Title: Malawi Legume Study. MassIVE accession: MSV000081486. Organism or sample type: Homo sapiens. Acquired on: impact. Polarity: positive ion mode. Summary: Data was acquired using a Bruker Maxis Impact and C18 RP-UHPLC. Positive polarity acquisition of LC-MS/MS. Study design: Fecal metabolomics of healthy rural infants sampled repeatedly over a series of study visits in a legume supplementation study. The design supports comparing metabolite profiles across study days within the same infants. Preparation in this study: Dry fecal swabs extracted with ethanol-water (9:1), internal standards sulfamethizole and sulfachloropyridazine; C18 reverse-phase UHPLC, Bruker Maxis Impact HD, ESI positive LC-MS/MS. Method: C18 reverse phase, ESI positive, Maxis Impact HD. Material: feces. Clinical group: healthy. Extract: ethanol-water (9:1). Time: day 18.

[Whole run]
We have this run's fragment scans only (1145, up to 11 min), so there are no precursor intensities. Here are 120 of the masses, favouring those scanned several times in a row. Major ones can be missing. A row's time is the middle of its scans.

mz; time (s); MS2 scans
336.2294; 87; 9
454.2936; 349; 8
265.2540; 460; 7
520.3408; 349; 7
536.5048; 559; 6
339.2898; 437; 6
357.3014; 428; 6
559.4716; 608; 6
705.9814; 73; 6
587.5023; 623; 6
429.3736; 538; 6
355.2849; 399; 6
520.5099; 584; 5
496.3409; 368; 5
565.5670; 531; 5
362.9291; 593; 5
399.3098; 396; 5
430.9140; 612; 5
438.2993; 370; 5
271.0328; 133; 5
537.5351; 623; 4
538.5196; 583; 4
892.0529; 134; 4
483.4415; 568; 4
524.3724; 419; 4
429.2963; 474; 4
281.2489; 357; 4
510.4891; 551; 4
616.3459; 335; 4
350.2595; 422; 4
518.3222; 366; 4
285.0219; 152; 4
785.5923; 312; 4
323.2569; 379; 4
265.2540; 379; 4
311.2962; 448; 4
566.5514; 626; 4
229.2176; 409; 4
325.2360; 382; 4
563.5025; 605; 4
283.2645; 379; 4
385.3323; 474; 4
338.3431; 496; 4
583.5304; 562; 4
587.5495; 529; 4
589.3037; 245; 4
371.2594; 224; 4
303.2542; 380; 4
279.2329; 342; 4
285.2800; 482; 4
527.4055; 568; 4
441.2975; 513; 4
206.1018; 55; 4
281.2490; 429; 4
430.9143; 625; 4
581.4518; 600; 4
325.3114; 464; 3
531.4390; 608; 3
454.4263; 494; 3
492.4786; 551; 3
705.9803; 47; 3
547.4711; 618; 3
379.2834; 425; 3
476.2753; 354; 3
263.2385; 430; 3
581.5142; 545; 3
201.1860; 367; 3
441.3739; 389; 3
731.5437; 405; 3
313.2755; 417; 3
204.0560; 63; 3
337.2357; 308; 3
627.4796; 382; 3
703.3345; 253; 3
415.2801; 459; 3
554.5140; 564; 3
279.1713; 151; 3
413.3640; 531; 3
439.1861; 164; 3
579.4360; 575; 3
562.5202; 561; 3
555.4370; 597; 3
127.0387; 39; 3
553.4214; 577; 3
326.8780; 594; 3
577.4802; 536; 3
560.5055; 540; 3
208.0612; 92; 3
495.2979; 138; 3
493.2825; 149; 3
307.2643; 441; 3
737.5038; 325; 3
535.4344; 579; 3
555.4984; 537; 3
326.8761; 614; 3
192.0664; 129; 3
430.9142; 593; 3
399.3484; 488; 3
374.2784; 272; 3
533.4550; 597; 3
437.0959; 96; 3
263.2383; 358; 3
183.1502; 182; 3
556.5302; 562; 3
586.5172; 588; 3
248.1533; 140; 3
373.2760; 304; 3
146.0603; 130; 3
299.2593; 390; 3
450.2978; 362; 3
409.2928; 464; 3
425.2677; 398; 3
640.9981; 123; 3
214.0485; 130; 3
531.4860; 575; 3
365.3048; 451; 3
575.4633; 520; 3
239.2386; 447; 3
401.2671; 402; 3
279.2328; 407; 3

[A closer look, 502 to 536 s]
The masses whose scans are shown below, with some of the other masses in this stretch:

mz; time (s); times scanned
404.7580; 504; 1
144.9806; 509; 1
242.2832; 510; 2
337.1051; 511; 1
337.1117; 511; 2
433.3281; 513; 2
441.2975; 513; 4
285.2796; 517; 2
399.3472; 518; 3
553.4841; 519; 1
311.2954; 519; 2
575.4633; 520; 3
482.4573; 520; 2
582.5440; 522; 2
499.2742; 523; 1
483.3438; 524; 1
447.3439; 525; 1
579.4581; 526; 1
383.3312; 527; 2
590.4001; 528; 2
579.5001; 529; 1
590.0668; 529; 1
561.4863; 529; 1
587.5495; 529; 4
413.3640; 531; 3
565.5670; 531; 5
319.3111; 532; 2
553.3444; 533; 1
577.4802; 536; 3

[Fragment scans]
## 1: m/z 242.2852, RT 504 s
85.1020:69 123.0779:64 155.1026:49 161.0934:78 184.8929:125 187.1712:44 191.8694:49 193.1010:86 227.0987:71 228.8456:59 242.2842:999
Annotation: Ion formula C16H36N+; adduct and structure open.

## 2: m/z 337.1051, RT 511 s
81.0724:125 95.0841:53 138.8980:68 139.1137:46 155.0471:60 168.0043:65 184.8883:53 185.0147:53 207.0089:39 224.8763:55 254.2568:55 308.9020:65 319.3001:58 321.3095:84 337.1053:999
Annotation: Best ion formula, uncertain: C18H18NaO5+. This scan alone may not settle the call.

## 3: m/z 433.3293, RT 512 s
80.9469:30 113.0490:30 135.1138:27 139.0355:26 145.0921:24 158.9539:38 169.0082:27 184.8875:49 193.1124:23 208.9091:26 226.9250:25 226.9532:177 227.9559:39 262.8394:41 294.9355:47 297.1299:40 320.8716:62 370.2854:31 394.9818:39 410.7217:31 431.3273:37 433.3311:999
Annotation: Best ion formula, uncertain: C27H45O4+. This scan alone may not settle the call.

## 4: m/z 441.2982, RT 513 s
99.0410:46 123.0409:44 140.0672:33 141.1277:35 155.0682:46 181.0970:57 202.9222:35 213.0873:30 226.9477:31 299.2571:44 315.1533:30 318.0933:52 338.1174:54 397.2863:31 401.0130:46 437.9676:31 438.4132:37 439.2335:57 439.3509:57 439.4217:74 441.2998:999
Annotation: Best ion formula, uncertain: C26H42NaO4+. This ion alone may not settle the call.

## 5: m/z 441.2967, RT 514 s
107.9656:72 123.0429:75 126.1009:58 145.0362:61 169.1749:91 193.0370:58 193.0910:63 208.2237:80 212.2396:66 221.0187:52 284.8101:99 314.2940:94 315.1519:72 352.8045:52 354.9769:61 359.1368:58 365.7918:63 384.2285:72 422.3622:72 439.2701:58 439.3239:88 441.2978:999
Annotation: Best ion formula, uncertain: C26H42NaO4+. This ion alone may not settle the call.

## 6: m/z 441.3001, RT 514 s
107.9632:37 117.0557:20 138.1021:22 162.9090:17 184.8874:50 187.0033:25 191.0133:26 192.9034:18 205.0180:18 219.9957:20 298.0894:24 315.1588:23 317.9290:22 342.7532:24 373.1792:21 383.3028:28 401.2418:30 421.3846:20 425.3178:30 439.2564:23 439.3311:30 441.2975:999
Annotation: Ion formula C26H42NaO4+; adduct and structure open. This ion alone may not settle the call.

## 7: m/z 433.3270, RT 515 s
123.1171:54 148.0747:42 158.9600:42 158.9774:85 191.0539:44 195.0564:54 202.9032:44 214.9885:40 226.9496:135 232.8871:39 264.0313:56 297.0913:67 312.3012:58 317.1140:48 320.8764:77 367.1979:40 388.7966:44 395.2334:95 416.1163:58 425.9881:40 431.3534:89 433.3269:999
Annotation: Small ions: 123.1171 C9H15+. Formula: undetermined. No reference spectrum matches.

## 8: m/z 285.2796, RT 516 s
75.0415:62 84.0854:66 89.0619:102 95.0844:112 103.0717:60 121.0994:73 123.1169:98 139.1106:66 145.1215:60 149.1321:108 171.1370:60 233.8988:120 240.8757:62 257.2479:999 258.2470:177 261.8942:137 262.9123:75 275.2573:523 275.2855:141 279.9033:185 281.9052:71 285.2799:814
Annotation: Tentatively ethyl hexadecanoate, CCCCCCCCCCCCCCCC(=O)OCC or a related isomer (C18H36O2, [M+H]+).

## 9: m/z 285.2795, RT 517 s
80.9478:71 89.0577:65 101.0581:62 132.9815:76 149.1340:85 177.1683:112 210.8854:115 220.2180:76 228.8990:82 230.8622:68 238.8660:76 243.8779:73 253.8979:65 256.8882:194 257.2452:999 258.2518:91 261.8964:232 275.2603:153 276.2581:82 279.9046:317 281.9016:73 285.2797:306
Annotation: Best ion formula, uncertain: C18H37O2+.

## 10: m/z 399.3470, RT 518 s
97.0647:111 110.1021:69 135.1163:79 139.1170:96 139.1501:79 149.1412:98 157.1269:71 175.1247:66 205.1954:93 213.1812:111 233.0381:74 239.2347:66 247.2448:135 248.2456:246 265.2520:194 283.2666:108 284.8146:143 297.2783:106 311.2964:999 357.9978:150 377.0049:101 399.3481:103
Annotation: Best ion formula, uncertain: C24H47O4+.
Peak assignments:
- 97.0647 = C6H9O+
- 135.1163 = C10H15+
- 205.1954 = C15H25+
- 265.2520 = C18H33O+
- 297.2783 = C19H37O2+
- 311.2964 = C20H39O2+ (C4H8O2 lost)
- 399.3481 = C24H47O4+ precursor

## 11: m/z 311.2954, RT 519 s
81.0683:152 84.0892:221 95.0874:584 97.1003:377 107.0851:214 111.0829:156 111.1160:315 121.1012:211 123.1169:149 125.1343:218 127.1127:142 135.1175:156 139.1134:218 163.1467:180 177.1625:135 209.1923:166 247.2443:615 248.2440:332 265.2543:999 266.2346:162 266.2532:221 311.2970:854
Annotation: Losses from the precursor: C2H7N to 266.2346. Small ions: 127.1127 C8H15O+, 123.1169 C9H15+, 111.1160 C8H15+, 107.0851 C8H11+, 97.1003 C7H13+. Formula: undetermined. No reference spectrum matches.

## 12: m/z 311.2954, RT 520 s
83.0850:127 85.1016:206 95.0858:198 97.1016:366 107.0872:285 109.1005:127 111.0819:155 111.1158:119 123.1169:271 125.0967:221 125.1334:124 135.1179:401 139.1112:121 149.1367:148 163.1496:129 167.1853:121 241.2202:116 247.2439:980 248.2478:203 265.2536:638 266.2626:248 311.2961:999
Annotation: Ion formula C20H39O2+; adduct and structure open.

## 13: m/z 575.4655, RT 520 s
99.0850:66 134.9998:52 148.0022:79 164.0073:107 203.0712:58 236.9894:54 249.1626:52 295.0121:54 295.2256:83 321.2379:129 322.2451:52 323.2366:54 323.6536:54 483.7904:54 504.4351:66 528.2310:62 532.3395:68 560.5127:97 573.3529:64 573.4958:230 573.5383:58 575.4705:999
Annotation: Formula: undetermined. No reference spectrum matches.

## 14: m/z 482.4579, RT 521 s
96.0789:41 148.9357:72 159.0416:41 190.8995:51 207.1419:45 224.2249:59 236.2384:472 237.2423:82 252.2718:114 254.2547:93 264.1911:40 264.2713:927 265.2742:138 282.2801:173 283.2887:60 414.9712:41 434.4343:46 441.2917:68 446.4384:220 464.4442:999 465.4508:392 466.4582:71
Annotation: A weak lead: Cer 30:1;O2, C30H59NO3, [M+H]+.
Peak assignments:
- 236.2384 = C16H30N+
- 282.2801 = C18H36NO+
- 434.4343 = C29H56NO+ (CH4O2 lost)
- 446.4384 = C30H56NO+ (2 H2O lost)
- 464.4442 = C30H58NO2+ (H2O lost)

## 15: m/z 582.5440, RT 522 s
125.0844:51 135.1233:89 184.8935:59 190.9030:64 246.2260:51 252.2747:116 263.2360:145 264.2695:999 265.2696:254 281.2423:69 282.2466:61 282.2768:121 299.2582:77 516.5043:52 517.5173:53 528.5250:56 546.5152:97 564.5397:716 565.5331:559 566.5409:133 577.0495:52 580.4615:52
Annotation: Ion formula C36H72NO4+; adduct and structure open. This scan alone may not settle the call.

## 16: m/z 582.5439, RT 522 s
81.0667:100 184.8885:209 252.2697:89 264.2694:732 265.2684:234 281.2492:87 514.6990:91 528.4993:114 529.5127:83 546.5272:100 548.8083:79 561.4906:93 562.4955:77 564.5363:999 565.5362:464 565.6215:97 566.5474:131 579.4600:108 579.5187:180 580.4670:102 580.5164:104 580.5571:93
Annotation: A weak lead: Cer 36:1;O3, C36H71NO4, [M+H]+.
Peak assignments:
- 252.2697 = C17H34N+
- 264.2694 = C18H34N+
- 281.2492 = C18H33O2+
- 528.4993 = C32H66NO4+ (C4H6 lost)
- 546.5272 = C36H68NO2+ (2 H2O lost)
- 564.5363 = C36H70NO3+ (H2O lost)

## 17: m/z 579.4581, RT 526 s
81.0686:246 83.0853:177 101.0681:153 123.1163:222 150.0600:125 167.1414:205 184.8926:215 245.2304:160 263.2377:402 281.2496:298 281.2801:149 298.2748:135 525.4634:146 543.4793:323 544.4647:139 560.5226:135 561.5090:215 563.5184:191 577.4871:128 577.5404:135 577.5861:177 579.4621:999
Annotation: Best ion formula, uncertain: C33H64NaO6+. This ion alone may not settle the call.

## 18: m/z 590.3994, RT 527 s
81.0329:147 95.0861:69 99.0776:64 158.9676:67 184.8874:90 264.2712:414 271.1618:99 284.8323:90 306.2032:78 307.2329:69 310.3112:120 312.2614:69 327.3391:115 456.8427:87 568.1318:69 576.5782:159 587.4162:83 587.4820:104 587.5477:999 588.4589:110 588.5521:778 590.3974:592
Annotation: Small ions: 95.0861 C7H11+. Formula: undetermined. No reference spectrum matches.

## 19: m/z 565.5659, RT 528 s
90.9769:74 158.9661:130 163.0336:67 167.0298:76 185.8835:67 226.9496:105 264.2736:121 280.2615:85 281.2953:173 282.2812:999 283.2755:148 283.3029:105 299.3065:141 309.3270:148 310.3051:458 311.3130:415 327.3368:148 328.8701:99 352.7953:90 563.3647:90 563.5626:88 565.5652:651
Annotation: Ion formula C36H73N2O2+; adduct and structure open. This scan alone may not settle the call.

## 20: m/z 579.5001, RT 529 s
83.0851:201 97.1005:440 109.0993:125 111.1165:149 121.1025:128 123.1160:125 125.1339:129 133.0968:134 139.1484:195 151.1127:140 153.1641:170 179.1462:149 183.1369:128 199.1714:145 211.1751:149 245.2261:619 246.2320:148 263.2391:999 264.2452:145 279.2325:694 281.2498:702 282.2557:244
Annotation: Likely formula C36H66O5 ([M+H]+, ion C36H67O5+).

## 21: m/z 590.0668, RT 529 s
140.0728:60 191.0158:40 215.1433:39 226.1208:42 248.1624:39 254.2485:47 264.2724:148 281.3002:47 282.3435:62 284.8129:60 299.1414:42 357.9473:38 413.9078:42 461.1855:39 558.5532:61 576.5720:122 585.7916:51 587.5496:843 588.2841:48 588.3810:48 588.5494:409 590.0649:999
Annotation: Likely inorganic or metal-containing ion. This scan alone may not settle the call.

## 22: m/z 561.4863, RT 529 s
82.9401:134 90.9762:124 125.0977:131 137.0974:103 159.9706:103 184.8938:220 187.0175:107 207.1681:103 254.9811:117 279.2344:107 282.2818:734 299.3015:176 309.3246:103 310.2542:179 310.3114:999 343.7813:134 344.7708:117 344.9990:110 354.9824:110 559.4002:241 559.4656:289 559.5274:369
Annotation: Best ion formula, uncertain: C36H65O4+. This scan alone may not settle the call. Some main peaks are unassigned, so the spectrum may be mixed.

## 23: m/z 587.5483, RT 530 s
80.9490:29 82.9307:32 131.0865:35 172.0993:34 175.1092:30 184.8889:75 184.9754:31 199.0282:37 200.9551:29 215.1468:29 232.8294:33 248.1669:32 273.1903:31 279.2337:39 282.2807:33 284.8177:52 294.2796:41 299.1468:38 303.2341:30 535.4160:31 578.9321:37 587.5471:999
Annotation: Best ion formula, uncertain: C36H72N2NaO2+. This ion alone may not settle the call.

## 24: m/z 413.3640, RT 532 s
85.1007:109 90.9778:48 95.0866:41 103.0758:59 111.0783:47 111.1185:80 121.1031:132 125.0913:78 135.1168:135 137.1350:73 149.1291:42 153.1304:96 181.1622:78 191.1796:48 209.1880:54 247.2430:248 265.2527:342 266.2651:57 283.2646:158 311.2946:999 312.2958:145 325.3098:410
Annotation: Best ion formula, uncertain: C25H49O4+. Likely class: Fatty Acyls.
Peak assignments:
- 85.1007 = C6H13+
- 95.0866 = C7H11+
- 103.0758 = C5H11O2+
- 135.1168 = C10H15+
- 191.1796 = C14H23+
- 265.2527 = C18H33O+
- 283.2646 = C18H35O2+
- 311.2946 = C20H39O2+
- 325.3098 = C21H41O2+ (C4H8O2 lost)

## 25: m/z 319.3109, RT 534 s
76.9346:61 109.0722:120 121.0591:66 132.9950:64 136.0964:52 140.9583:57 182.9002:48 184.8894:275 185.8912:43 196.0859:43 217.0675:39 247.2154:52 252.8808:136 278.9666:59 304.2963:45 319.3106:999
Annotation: Best ion formula, uncertain: C21H39N2+. This scan alone may not settle the call.

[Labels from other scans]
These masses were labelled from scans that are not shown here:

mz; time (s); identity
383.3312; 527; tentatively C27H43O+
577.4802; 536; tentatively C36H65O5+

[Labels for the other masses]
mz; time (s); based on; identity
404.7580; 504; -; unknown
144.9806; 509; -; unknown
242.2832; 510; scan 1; probably C16H36N+
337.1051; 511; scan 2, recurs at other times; tentatively C18H18NaO5+ (perhaps background, or a peak's tail)
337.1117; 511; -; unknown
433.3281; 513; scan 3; tentatively C27H45O4+
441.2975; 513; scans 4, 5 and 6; tentatively C26H42NaO4+
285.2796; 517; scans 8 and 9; tentatively ethyl hexadecanoate or an isomer, C18H36O2 [M+H]+
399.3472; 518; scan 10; tentatively C24H47O4+
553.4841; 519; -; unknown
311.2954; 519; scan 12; probably C20H39O2+
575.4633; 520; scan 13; unknown
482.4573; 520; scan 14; tentatively Cer 30:1;O2, C30H59NO3 [M+H]+
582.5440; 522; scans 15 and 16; tentatively Cer 36:1;O3, C36H71NO4 [M+H]+
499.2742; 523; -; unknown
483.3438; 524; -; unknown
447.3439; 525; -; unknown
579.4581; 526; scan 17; tentatively C33H64NaO6+
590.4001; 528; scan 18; unknown
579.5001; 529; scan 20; probably C36H66O5 [M+H]+
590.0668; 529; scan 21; probably an inorganic or metal-containing ion
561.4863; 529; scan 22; tentatively C36H65O4+ (the spectrum may be mixed)
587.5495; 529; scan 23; tentatively C36H72N2NaO2+
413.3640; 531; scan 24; tentatively C25H49O4+
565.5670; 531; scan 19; probably C36H73N2O2+
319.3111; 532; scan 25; tentatively C21H39N2+
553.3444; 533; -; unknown